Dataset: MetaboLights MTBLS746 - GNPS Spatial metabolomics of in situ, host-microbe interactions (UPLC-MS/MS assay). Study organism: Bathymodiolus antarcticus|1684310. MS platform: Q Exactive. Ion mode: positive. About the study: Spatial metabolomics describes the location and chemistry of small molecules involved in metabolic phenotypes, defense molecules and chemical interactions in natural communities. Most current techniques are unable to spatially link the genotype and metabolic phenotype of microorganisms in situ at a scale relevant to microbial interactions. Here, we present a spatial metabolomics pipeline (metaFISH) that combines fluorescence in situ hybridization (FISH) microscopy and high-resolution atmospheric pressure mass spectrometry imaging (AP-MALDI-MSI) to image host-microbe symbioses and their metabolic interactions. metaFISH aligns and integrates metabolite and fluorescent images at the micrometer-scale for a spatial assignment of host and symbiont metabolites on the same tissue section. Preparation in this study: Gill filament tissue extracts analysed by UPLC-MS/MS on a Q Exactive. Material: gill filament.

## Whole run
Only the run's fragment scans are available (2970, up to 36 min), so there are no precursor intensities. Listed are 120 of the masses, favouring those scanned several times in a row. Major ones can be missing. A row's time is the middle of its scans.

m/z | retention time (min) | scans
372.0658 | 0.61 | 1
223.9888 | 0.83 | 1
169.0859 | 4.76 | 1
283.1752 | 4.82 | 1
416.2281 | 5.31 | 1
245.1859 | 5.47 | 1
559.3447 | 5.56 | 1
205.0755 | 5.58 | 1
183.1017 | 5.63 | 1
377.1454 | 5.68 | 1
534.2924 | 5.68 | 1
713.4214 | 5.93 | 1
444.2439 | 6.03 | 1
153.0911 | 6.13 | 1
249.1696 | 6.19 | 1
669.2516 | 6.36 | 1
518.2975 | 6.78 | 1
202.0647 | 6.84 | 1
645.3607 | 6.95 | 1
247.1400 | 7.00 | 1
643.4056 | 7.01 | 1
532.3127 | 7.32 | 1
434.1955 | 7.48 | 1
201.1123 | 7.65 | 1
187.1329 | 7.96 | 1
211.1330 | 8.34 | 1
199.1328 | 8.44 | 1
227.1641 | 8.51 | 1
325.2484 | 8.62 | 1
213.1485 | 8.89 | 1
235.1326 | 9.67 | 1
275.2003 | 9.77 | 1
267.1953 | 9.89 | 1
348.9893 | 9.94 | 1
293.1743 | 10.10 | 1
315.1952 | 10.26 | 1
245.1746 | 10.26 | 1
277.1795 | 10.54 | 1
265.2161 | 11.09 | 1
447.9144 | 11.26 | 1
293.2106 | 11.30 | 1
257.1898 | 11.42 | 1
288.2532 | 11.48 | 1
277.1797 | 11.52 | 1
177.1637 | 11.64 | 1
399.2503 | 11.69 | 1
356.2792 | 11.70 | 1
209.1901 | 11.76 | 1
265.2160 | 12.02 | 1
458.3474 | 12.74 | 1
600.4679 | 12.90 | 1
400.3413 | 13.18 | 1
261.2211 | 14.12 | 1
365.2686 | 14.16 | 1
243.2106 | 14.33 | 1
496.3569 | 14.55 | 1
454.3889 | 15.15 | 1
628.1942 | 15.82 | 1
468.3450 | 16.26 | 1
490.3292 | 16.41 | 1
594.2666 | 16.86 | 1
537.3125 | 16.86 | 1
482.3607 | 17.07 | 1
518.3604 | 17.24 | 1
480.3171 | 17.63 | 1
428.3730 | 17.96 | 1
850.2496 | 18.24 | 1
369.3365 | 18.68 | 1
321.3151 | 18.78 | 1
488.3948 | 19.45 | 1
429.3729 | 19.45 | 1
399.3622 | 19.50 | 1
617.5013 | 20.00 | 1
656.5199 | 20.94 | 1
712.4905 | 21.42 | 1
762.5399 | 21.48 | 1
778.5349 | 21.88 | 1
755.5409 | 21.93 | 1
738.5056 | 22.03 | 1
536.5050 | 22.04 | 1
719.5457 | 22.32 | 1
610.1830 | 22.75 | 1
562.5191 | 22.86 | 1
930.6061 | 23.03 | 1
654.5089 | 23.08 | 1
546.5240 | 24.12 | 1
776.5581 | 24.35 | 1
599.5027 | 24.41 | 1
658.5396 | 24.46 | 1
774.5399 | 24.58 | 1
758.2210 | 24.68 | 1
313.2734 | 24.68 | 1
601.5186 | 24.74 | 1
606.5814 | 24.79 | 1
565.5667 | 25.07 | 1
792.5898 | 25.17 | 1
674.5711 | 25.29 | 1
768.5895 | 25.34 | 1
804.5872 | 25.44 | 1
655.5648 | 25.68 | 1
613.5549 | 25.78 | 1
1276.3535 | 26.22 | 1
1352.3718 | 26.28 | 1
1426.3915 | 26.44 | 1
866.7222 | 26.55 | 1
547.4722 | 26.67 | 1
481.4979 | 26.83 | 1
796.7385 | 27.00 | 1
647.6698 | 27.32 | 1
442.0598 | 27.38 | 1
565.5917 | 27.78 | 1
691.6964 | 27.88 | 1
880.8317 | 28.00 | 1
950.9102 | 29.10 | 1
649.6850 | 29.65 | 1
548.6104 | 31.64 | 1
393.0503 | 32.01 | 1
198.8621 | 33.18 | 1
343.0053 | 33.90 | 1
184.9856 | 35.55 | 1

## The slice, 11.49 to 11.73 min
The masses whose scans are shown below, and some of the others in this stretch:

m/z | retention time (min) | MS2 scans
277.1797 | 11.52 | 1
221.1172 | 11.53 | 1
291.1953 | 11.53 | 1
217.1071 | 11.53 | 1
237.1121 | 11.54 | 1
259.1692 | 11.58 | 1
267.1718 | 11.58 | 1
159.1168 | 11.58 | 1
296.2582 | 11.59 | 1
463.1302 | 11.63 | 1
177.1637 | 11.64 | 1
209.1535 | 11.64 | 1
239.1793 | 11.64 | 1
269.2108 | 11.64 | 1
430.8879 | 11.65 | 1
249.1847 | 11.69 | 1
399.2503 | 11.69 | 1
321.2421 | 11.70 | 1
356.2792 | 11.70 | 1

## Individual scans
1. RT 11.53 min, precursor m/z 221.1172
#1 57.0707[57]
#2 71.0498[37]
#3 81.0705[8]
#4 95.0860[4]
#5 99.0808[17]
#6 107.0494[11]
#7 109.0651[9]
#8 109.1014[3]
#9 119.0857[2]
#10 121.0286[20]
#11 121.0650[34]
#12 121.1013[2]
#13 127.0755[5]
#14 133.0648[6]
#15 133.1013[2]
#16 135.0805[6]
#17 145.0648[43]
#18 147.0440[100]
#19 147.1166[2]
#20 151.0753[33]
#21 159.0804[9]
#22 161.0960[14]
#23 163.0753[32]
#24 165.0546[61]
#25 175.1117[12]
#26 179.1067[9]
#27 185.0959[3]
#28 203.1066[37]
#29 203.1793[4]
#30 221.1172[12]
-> C13H17O3+; most likely C13H16O3 as [M+H]+. No structure assigned. Confidence 0.93.
Peak assignments:
- m/z 57.0707 C4H9+
- m/z 71.0498 C4H7O+
- m/z 81.0705 C6H9+
- m/z 95.0860 C7H11+
- m/z 99.0808 C6H11O+
- m/z 107.0494 C7H7O+
- m/z 109.0651 C7H9O+
- m/z 121.0286 C7H5O2+
- m/z 121.0650 C8H9O+
- m/z 127.0755 C7H11O2+ (loss of C6H6O)
- m/z 133.0648 C9H9O+ (loss of C4H8O2)
- m/z 135.0805 C9H11O+ (loss of C4H6O2)
- m/z 145.0648 C10H9O+ (loss of C3H8O2)
- m/z 147.0440 C9H7O2+ (loss of C4H10O)
- m/z 151.0753 C9H11O2+ (loss of C4H6O)
- m/z 159.0804 C11H11O+ (loss of C2H6O2)
- m/z 161.0960 C11H13O+ (loss of C2H4O2)
- m/z 163.0753 C10H11O2+ (loss of C3H6O)
- m/z 165.0546 C9H9O3+ (loss of C4H8)
- m/z 175.1117 C12H15O+ (loss of CH2O2)
- m/z 179.1067 C11H15O2+ (loss of C2H2O)
- m/z 203.1066 C13H15O2+ (loss of H2O)
- m/z 221.1172 C13H17O3+ precursor

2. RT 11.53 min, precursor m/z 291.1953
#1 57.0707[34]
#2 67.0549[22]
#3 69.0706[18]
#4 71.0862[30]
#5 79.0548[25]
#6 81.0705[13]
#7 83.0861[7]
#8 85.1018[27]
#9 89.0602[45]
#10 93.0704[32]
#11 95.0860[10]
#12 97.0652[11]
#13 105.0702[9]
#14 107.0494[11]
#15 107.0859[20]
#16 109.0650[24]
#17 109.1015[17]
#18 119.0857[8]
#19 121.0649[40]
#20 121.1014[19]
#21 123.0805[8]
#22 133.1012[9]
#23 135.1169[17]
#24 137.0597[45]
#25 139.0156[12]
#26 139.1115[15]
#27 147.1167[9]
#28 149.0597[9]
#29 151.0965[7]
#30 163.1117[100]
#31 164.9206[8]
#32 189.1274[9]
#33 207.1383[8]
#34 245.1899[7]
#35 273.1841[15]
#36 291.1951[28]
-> The ion is C18H27O3+. Confidence 0.99.
Peak assignments:
- m/z 57.0707 C4H9+
- m/z 67.0549 C5H7+
- m/z 69.0706 C5H9+
- m/z 71.0862 C5H11+
- m/z 79.0548 C6H7+
- m/z 81.0705 C6H9+
- m/z 83.0861 C6H11+
- m/z 85.1018 C6H13+
- m/z 93.0704 C7H9+
- m/z 95.0860 C7H11+
- m/z 97.0652 C6H9O+
- m/z 105.0702 C8H9+
- m/z 107.0494 C7H7O+
- m/z 107.0859 C8H11+
- m/z 109.0650 C7H9O+
- m/z 109.1015 C8H13+
- m/z 119.0857 C9H11+
- m/z 121.0649 C8H9O+
- m/z 121.1014 C9H13+
- m/z 123.0805 C8H11O+
- m/z 133.1012 C10H13+
- m/z 135.1169 C10H15+
- m/z 137.0597 C8H9O2+
- m/z 139.1115 C9H15O+
- m/z 147.1167 C11H15+
- m/z 149.0597 C9H9O2+
- m/z 163.1117 C11H15O+
- m/z 189.1274 C13H17O+
- m/z 207.1383 C13H19O2+ (loss of C5H8O)
- m/z 245.1899 C17H25O+ (loss of CH2O2)
- m/z 291.1951 C18H27O3+ precursor

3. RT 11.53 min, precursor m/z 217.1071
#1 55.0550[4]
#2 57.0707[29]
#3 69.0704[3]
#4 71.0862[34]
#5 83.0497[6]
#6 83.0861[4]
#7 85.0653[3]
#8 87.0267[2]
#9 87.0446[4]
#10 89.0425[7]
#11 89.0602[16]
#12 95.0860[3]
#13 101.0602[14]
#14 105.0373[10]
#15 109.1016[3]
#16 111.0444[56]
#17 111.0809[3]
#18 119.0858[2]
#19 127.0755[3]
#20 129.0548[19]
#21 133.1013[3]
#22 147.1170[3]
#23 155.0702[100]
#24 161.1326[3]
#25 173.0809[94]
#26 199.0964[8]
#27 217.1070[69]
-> The ion is C10H17O5+. Confidence 0.99.
Peak assignments:
- m/z 55.0550 C4H7+
- m/z 57.0707 C4H9+
- m/z 71.0862 C5H11+
- m/z 83.0497 C5H7O+
- m/z 83.0861 C6H11+
- m/z 89.0602 C4H9O2+
- m/z 101.0602 C5H9O2+
- m/z 111.0444 C6H7O2+
- m/z 129.0548 C6H9O3+ (loss of C4H8O2)
- m/z 155.0702 C8H11O3+ (loss of C2H6O2)
- m/z 173.0809 C8H13O4+ (loss of C2H4O)
- m/z 199.0964 C10H15O4+ (loss of H2O)
- m/z 217.1070 C10H17O5+ precursor

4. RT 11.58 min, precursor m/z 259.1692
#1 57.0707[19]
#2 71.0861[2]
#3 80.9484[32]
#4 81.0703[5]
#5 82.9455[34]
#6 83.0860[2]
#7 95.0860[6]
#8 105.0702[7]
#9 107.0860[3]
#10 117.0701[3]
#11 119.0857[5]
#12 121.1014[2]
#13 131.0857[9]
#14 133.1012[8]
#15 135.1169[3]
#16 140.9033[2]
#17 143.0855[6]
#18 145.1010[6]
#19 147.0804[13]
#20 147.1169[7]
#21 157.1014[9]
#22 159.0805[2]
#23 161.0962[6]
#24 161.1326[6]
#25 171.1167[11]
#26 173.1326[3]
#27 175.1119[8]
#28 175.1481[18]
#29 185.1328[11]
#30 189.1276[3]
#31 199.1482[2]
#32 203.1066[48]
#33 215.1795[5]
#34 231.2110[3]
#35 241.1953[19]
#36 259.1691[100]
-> The ion is C17H23O2+. Confidence 0.98.
Peak assignments:
- m/z 57.0707 C4H9+
- m/z 71.0861 C5H11+
- m/z 81.0703 C6H9+
- m/z 83.0860 C6H11+
- m/z 95.0860 C7H11+
- m/z 105.0702 C8H9+
- m/z 107.0860 C8H11+
- m/z 117.0701 C9H9+
- m/z 119.0857 C9H11+
- m/z 121.1014 C9H13+
- m/z 131.0857 C10H11+
- m/z 133.1012 C10H13+
- m/z 135.1169 C10H15+
- m/z 143.0855 C11H11+
- m/z 145.1010 C11H13+
- m/z 147.0804 C10H11O+
- m/z 147.1169 C11H15+
- m/z 157.1014 C12H13+
- m/z 159.0805 C11H11O+
- m/z 161.0962 C11H13O+ (loss of C6H10O)
- m/z 161.1326 C12H17+ (loss of C5H6O2)
- m/z 171.1167 C13H15+ (loss of C4H8O2)
- m/z 173.1326 C13H17+ (loss of C4H6O2)
- m/z 175.1119 C12H15O+ (loss of C5H8O)
- m/z 175.1481 C13H19+ (loss of C4H4O2)
- m/z 185.1328 C14H17+ (loss of C3H6O2)
- m/z 189.1276 C13H17O+ (loss of C4H6O)
- m/z 199.1482 C15H19+ (loss of C2H4O2)
- m/z 203.1066 C13H15O2+ (loss of C4H8)
- m/z 215.1795 C16H23+ (loss of CO2)
- m/z 259.1691 C17H23O2+ precursor

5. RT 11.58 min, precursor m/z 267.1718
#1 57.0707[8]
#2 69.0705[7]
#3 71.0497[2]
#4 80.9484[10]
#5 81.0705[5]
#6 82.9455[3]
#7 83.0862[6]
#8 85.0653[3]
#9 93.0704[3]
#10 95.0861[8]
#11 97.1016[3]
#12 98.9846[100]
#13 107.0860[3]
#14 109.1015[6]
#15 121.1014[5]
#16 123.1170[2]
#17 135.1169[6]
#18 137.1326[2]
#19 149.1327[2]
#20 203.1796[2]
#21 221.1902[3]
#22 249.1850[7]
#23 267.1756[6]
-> C12H28O4P+; most likely C12H27O4P as [M+H]+. No structure assigned. Confidence 0.96.
Peak assignments:
- m/z 57.0707 C4H9+
- m/z 69.0705 C5H9+
- m/z 81.0705 C6H9+
- m/z 83.0862 C6H11+
- m/z 95.0861 C7H11+
- m/z 98.9846 H4O4P+
- m/z 109.1015 C8H13+
- m/z 121.1014 C9H13+
- m/z 135.1169 C10H15+
- m/z 267.1756 C12H28O4P+ precursor
Structure candidates for C12H27O4P [M+H]+, most likely first:
- 6% Tributyl phosphate, CCCCOP(=O)(OCCCC)OCCCC
- 4% Triisobutyl phosphate, CC(C)COP(=O)(OCC(C)C)OCC(C)C
- 90% not listed

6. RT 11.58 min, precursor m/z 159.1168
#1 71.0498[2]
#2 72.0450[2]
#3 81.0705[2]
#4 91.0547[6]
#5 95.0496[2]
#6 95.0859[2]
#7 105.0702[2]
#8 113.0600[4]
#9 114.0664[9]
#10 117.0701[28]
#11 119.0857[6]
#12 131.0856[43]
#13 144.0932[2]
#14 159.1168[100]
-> The ion is C12H15+. May be an in-source fragment. Confidence 0.97.
Peak assignments:
- m/z 91.0547 C7H7+ (loss of C5H8)
- m/z 95.0859 C7H11+ (loss of C5H4)
- m/z 105.0702 C8H9+ (loss of C4H6)
- m/z 117.0701 C9H9+ (loss of C3H6)
- m/z 119.0857 C9H11+ (loss of C3H4)
- m/z 131.0856 C10H11+ (loss of C2H4)
- m/z 159.1168 C12H15+ precursor

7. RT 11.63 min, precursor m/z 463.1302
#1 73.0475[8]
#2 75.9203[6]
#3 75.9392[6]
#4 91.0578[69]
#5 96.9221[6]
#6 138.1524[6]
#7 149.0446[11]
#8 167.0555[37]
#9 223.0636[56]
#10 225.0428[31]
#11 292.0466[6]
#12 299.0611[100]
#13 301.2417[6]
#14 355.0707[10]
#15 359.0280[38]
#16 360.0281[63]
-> Likely siloxane background ion. Confidence 0.90.

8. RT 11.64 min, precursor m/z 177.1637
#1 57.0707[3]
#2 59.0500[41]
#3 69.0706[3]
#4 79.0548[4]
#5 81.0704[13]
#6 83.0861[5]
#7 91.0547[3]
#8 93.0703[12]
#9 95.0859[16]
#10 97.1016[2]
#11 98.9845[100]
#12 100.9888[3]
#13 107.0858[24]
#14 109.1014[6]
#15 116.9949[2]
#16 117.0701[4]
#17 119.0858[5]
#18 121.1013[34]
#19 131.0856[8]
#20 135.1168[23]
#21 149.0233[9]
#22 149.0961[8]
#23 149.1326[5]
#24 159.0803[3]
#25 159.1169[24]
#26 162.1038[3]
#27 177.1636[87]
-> The ion is C13H21+. May be an in-source fragment.

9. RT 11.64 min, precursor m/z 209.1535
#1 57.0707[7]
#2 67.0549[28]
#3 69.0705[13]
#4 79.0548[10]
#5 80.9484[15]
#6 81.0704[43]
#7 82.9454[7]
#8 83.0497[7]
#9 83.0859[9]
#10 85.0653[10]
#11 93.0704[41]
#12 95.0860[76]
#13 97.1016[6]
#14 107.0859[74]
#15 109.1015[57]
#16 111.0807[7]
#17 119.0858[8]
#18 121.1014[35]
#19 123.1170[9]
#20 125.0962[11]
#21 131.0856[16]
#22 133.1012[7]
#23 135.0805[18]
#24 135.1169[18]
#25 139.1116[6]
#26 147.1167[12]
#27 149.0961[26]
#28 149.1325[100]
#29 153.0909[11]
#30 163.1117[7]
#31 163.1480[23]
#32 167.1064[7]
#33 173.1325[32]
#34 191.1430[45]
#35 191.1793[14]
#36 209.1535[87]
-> The ion is C13H21O2+. Confidence 1.00.
Peak assignments:
- m/z 57.0707 C4H9+
- m/z 67.0549 C5H7+
- m/z 69.0705 C5H9+
- m/z 79.0548 C6H7+
- m/z 81.0704 C6H9+
- m/z 83.0497 C5H7O+
- m/z 83.0859 C6H11+
- m/z 85.0653 C5H9O+
- m/z 93.0704 C7H9+
- m/z 95.0860 C7H11+
- m/z 97.1016 C7H13+
- m/z 107.0859 C8H11+
- m/z 109.1015 C8H13+
- m/z 111.0807 C7H11O+ (loss of C6H10O)
- m/z 119.0858 C9H11+ (loss of C4H10O2)
- m/z 121.1014 C9H13+ (loss of C4H8O2)
- m/z 123.1170 C9H15+ (loss of C4H6O2)
- m/z 125.0962 C8H13O+ (loss of C5H8O)
- m/z 131.0856 C10H11+
- m/z 133.1012 C10H13+ (loss of C3H8O2)
- m/z 135.0805 C9H11O+ (loss of C4H10O)
- m/z 135.1169 C10H15+ (loss of C3H6O2)
- m/z 139.1116 C9H15O+ (loss of C4H6O)
- m/z 147.1167 C11H15+ (loss of C2H6O2)
- m/z 149.0961 C10H13O+ (loss of C3H8O)
- m/z 149.1325 C11H17+ (loss of C2H4O2)
- m/z 153.0909 C9H13O2+ (loss of C4H8)
- m/z 163.1117 C11H15O+ (loss of C2H6O)
- m/z 163.1480 C12H19+ (loss of CH2O2)
- m/z 167.1064 C10H15O2+ (loss of C3H6)
- m/z 173.1325 C13H17+ (loss of 2 H2O)
- m/z 191.1430 C13H19O+ (loss of H2O)
- m/z 209.1535 C13H21O2+ precursor

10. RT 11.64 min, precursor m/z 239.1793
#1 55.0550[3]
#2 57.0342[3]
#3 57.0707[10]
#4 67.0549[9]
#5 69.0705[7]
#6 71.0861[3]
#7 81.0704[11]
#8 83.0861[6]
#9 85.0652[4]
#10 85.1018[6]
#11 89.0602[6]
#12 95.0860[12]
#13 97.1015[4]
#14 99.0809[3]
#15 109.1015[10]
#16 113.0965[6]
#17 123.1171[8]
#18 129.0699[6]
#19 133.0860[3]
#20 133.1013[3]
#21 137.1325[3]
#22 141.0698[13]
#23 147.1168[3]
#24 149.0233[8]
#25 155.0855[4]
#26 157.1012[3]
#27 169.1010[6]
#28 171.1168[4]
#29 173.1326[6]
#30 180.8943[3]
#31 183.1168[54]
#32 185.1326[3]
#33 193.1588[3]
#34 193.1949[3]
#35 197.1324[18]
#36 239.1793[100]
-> The ion is C18H23+. Confidence 0.98.
Peak assignments:
- m/z 55.0550 C4H7+
- m/z 57.0707 C4H9+
- m/z 67.0549 C5H7+
- m/z 69.0705 C5H9+
- m/z 71.0861 C5H11+
- m/z 81.0704 C6H9+
- m/z 83.0861 C6H11+
- m/z 85.1018 C6H13+
- m/z 95.0860 C7H11+
- m/z 97.1015 C7H13+
- m/z 109.1015 C8H13+
- m/z 123.1171 C9H15+
- m/z 129.0699 C10H9+
- m/z 133.1013 C10H13+
- m/z 137.1325 C10H17+
- m/z 141.0698 C11H9+ (loss of C7H14)
- m/z 147.1168 C11H15+ (loss of C7H8)
- m/z 155.0855 C12H11+ (loss of C6H12)
- m/z 157.1012 C12H13+ (loss of C6H10)
- m/z 169.1010 C13H13+ (loss of C5H10)
- m/z 171.1168 C13H15+ (loss of C5H8)
- m/z 173.1326 C13H17+ (loss of C5H6)
- m/z 183.1168 C14H15+ (loss of C4H8)
- m/z 185.1326 C14H17+ (loss of C4H6)
- m/z 197.1324 C15H17+ (loss of C3H6)
- m/z 239.1793 C18H23+ precursor

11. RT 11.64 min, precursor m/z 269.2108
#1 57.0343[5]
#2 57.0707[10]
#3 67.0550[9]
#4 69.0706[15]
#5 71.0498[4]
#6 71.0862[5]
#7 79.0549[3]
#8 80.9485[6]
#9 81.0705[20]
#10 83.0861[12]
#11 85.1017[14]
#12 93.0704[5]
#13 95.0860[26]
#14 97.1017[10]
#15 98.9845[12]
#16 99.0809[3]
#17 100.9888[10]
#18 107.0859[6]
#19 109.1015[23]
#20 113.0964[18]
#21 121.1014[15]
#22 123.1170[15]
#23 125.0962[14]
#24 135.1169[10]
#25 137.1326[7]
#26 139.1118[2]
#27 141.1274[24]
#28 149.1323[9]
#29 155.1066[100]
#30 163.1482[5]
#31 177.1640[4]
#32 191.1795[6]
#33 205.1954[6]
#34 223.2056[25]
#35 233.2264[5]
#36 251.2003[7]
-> Tentatively the lipid FA 16:2;O (C16H28O3, [M+H]+). Confidence 0.54.
Peak assignments:
- m/z 57.0343 C3H5O+
- m/z 57.0707 C4H9+
- m/z 67.0550 C5H7+
- m/z 69.0706 C5H9+
- m/z 71.0862 C5H11+
- m/z 81.0705 C6H9+
- m/z 83.0861 C6H11+
- m/z 85.1017 C6H13+
- m/z 93.0704 C7H9+
- m/z 95.0860 C7H11+
- m/z 97.1017 C7H13+
- m/z 107.0859 C8H11+
- m/z 109.1015 C8H13+
- m/z 113.0964 C7H13O+
- m/z 121.1014 C9H13+
- m/z 123.1170 C9H15+
- m/z 125.0962 C8H13O+
- m/z 135.1169 C10H15+
- m/z 137.1326 C10H17+
- m/z 141.1274 C9H17O+
- m/z 149.1323 C11H17+
- m/z 155.1066 C9H15O2+
- m/z 163.1482 C12H19+
- m/z 191.1795 C14H23+ (loss of C2H6O3)
- m/z 205.1954 C15H25+ (loss of CH2O2 + H2O)
- m/z 223.2056 C15H27O+ (loss of CH2O2)
- m/z 251.2003 C16H27O2+ (loss of H2O)

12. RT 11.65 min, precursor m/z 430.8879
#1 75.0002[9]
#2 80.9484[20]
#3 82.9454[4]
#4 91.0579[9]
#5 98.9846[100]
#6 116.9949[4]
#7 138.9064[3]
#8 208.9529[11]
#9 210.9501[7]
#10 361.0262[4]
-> Likely inorganic or metal-containing ion. Confidence 0.80.

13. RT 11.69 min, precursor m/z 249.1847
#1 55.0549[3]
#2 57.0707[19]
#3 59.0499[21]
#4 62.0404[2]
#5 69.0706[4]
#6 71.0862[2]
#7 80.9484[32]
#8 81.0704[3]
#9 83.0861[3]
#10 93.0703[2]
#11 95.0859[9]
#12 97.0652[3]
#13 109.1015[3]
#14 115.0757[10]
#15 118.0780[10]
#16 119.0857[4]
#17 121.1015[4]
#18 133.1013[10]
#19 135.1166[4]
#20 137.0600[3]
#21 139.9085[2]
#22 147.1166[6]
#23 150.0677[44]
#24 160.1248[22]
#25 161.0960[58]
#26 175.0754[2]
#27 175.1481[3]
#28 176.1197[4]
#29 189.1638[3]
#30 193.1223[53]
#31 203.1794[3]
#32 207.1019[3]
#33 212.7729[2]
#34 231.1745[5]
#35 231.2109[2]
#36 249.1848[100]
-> The ion is C16H25O2+. Confidence 0.99.
Peak assignments:
- m/z 55.0549 C4H7+
- m/z 57.0707 C4H9+
- m/z 59.0499 C3H7O+
- m/z 69.0706 C5H9+
- m/z 71.0862 C5H11+
- m/z 81.0704 C6H9+
- m/z 83.0861 C6H11+
- m/z 95.0859 C7H11+
- m/z 97.0652 C6H9O+
- m/z 109.1015 C8H13+
- m/z 115.0757 C6H11O2+
- m/z 118.0780 C9H10+•
- m/z 119.0857 C9H11+
- m/z 121.1015 C9H13+
- m/z 133.1013 C10H13+
- m/z 135.1166 C10H15+
- m/z 137.0600 C8H9O2+
- m/z 147.1166 C11H15+
- m/z 150.0677 C9H10O2+•
- m/z 160.1248 C12H16+•
- m/z 161.0960 C11H13O+ (loss of C5H12O)
- m/z 175.1481 C13H19+ (loss of C3H6O2)
- m/z 189.1638 C14H21+ (loss of C2H4O2)
- m/z 193.1223 C12H17O2+ (loss of C4H8)
- m/z 203.1794 C15H23+ (loss of CH2O2)
- m/z 231.1745 C16H23O+ (loss of H2O)
- m/z 249.1848 C16H25O2+ precursor

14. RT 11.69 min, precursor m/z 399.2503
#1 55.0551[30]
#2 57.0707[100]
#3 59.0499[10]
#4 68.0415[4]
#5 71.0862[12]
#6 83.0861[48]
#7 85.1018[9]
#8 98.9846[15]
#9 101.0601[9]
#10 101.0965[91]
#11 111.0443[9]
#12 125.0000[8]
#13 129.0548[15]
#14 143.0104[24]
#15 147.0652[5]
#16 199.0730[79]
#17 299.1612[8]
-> Level 2: Tri(butoxyethyl)phosphate | C18H39O7P | [M+H]+ | C(COCCCC)OP(=O)(OCCOCCCC)OCCOCCCC. Class: Organic acids and derivatives / Organic phosphoric acids and derivatives.
Peak assignments:
- m/z 55.0551 C4H7+
- m/z 57.0707 C4H9+
- m/z 59.0499 C3H7O+
- m/z 83.0861 C6H11+
- m/z 98.9846 H4O4P+
- m/z 101.0965 C6H13O+
- m/z 125.0000 C2H6O4P+
- m/z 143.0104 C2H8O5P+
- m/z 199.0730 C6H16O5P+

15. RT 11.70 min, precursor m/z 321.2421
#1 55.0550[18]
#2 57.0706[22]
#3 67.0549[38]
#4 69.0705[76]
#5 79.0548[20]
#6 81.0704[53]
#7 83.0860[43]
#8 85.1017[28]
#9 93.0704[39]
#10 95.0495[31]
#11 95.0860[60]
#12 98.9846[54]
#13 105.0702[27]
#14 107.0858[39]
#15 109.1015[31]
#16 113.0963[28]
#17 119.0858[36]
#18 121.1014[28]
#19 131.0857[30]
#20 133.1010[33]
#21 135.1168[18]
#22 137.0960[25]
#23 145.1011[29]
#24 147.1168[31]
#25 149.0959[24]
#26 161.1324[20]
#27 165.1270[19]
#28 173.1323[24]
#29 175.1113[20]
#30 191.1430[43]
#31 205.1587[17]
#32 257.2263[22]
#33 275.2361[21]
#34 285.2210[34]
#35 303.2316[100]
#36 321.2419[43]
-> C20H33O3+; most likely C20H32O3 as [M+H]+. No structure assigned. Confidence 0.78.
Peak assignments:
- m/z 55.0550 C4H7+
- m/z 57.0706 C4H9+
- m/z 67.0549 C5H7+
- m/z 69.0705 C5H9+
- m/z 79.0548 C6H7+
- m/z 81.0704 C6H9+
- m/z 83.0860 C6H11+
- m/z 85.1017 C6H13+
- m/z 93.0704 C7H9+
- m/z 95.0495 C6H7O+
- m/z 95.0860 C7H11+
- m/z 105.0702 C8H9+
- m/z 107.0858 C8H11+
- m/z 109.1015 C8H13+
- m/z 113.0963 C7H13O+
- m/z 119.0858 C9H11+
- m/z 121.1014 C9H13+
- m/z 131.0857 C10H11+
- m/z 133.1010 C10H13+
- m/z 135.1168 C10H15+
- m/z 137.0960 C9H13O+
- m/z 145.1011 C11H13+
- m/z 147.1168 C11H15+
- m/z 149.0959 C10H13O+
- m/z 161.1324 C12H17+
- m/z 165.1270 C11H17O+
- m/z 173.1323 C13H17+
- m/z 175.1113 C12H15O+
- m/z 191.1430 C13H19O+
- m/z 205.1587 C14H21O+
- m/z 257.2263 C19H29+ (loss of CH2O2 + H2O)
- m/z 321.2419 C20H33O3+ precursor

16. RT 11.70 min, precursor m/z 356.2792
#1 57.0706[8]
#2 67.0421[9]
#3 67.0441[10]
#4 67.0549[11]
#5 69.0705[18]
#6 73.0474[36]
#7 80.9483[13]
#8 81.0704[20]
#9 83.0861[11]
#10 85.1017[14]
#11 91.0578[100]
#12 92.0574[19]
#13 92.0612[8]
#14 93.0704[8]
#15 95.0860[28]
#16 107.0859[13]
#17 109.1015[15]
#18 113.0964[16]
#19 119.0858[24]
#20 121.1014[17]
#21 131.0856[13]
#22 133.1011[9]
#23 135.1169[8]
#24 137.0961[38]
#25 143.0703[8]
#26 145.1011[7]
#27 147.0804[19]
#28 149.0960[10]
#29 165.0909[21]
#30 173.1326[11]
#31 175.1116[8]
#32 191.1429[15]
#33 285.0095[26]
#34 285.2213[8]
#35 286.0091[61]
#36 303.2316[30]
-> C20H38NO4+; most likely C20H34O4 as [M+NH4]+. No structure assigned. Confidence 0.95.
Peak assignments:
- m/z 57.0706 C4H9+
- m/z 67.0549 C5H7+
- m/z 69.0705 C5H9+
- m/z 81.0704 C6H9+
- m/z 83.0861 C6H11+
- m/z 85.1017 C6H13+
- m/z 93.0704 C7H9+
- m/z 95.0860 C7H11+
- m/z 107.0859 C8H11+
- m/z 109.1015 C8H13+
- m/z 113.0964 C7H13O+
- m/z 119.0858 C9H11+
- m/z 121.1014 C9H13+
- m/z 131.0856 C10H11+
- m/z 133.1011 C10H13+
- m/z 135.1169 C10H15+
- m/z 137.0961 C9H13O+
- m/z 143.0703 C7H11O3+
- m/z 145.1011 C11H13+
- m/z 147.0804 C10H11O+
- m/z 149.0960 C10H13O+
- m/z 165.0909 C10H13O2+
- m/z 173.1326 C13H17+
- m/z 175.1116 C12H15O+
- m/z 191.1429 C13H19O+
- m/z 285.2213 C20H29O+

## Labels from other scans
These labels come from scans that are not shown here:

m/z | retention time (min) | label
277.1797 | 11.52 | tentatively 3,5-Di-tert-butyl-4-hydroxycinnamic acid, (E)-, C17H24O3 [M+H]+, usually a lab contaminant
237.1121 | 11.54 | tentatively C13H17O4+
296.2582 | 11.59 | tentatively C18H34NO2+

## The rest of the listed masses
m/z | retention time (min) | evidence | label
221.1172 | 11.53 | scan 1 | probably C13H16O3 [M+H]+
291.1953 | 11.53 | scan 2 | C18H27O3+
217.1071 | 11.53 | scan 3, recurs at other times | C10H17O5+ (perhaps background, or a peak's tail)
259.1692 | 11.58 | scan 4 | C17H23O2+
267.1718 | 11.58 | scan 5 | probably C12H27O4P [M+H]+
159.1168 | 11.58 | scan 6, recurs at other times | C12H15+ (perhaps background, or a peak's tail)
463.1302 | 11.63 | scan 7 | probably a siloxane background ion
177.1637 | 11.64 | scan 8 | probably C13H21+
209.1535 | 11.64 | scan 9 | C13H21O2+
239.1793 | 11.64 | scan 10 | C18H23+
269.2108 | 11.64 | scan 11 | tentatively FA 16:2;O, C16H28O3 [M+H]+
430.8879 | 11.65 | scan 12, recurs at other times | probably an inorganic or metal-containing ion (perhaps background, or a peak's tail)
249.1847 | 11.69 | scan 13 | C16H25O2+
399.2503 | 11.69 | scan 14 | putatively Tri(butoxyethyl)phosphate, C18H39O7P [M+H]+, usually a lab contaminant
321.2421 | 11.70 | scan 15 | probably C20H32O3 [M+H]+
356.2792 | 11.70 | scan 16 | probably C20H34O4 [M+NH4]+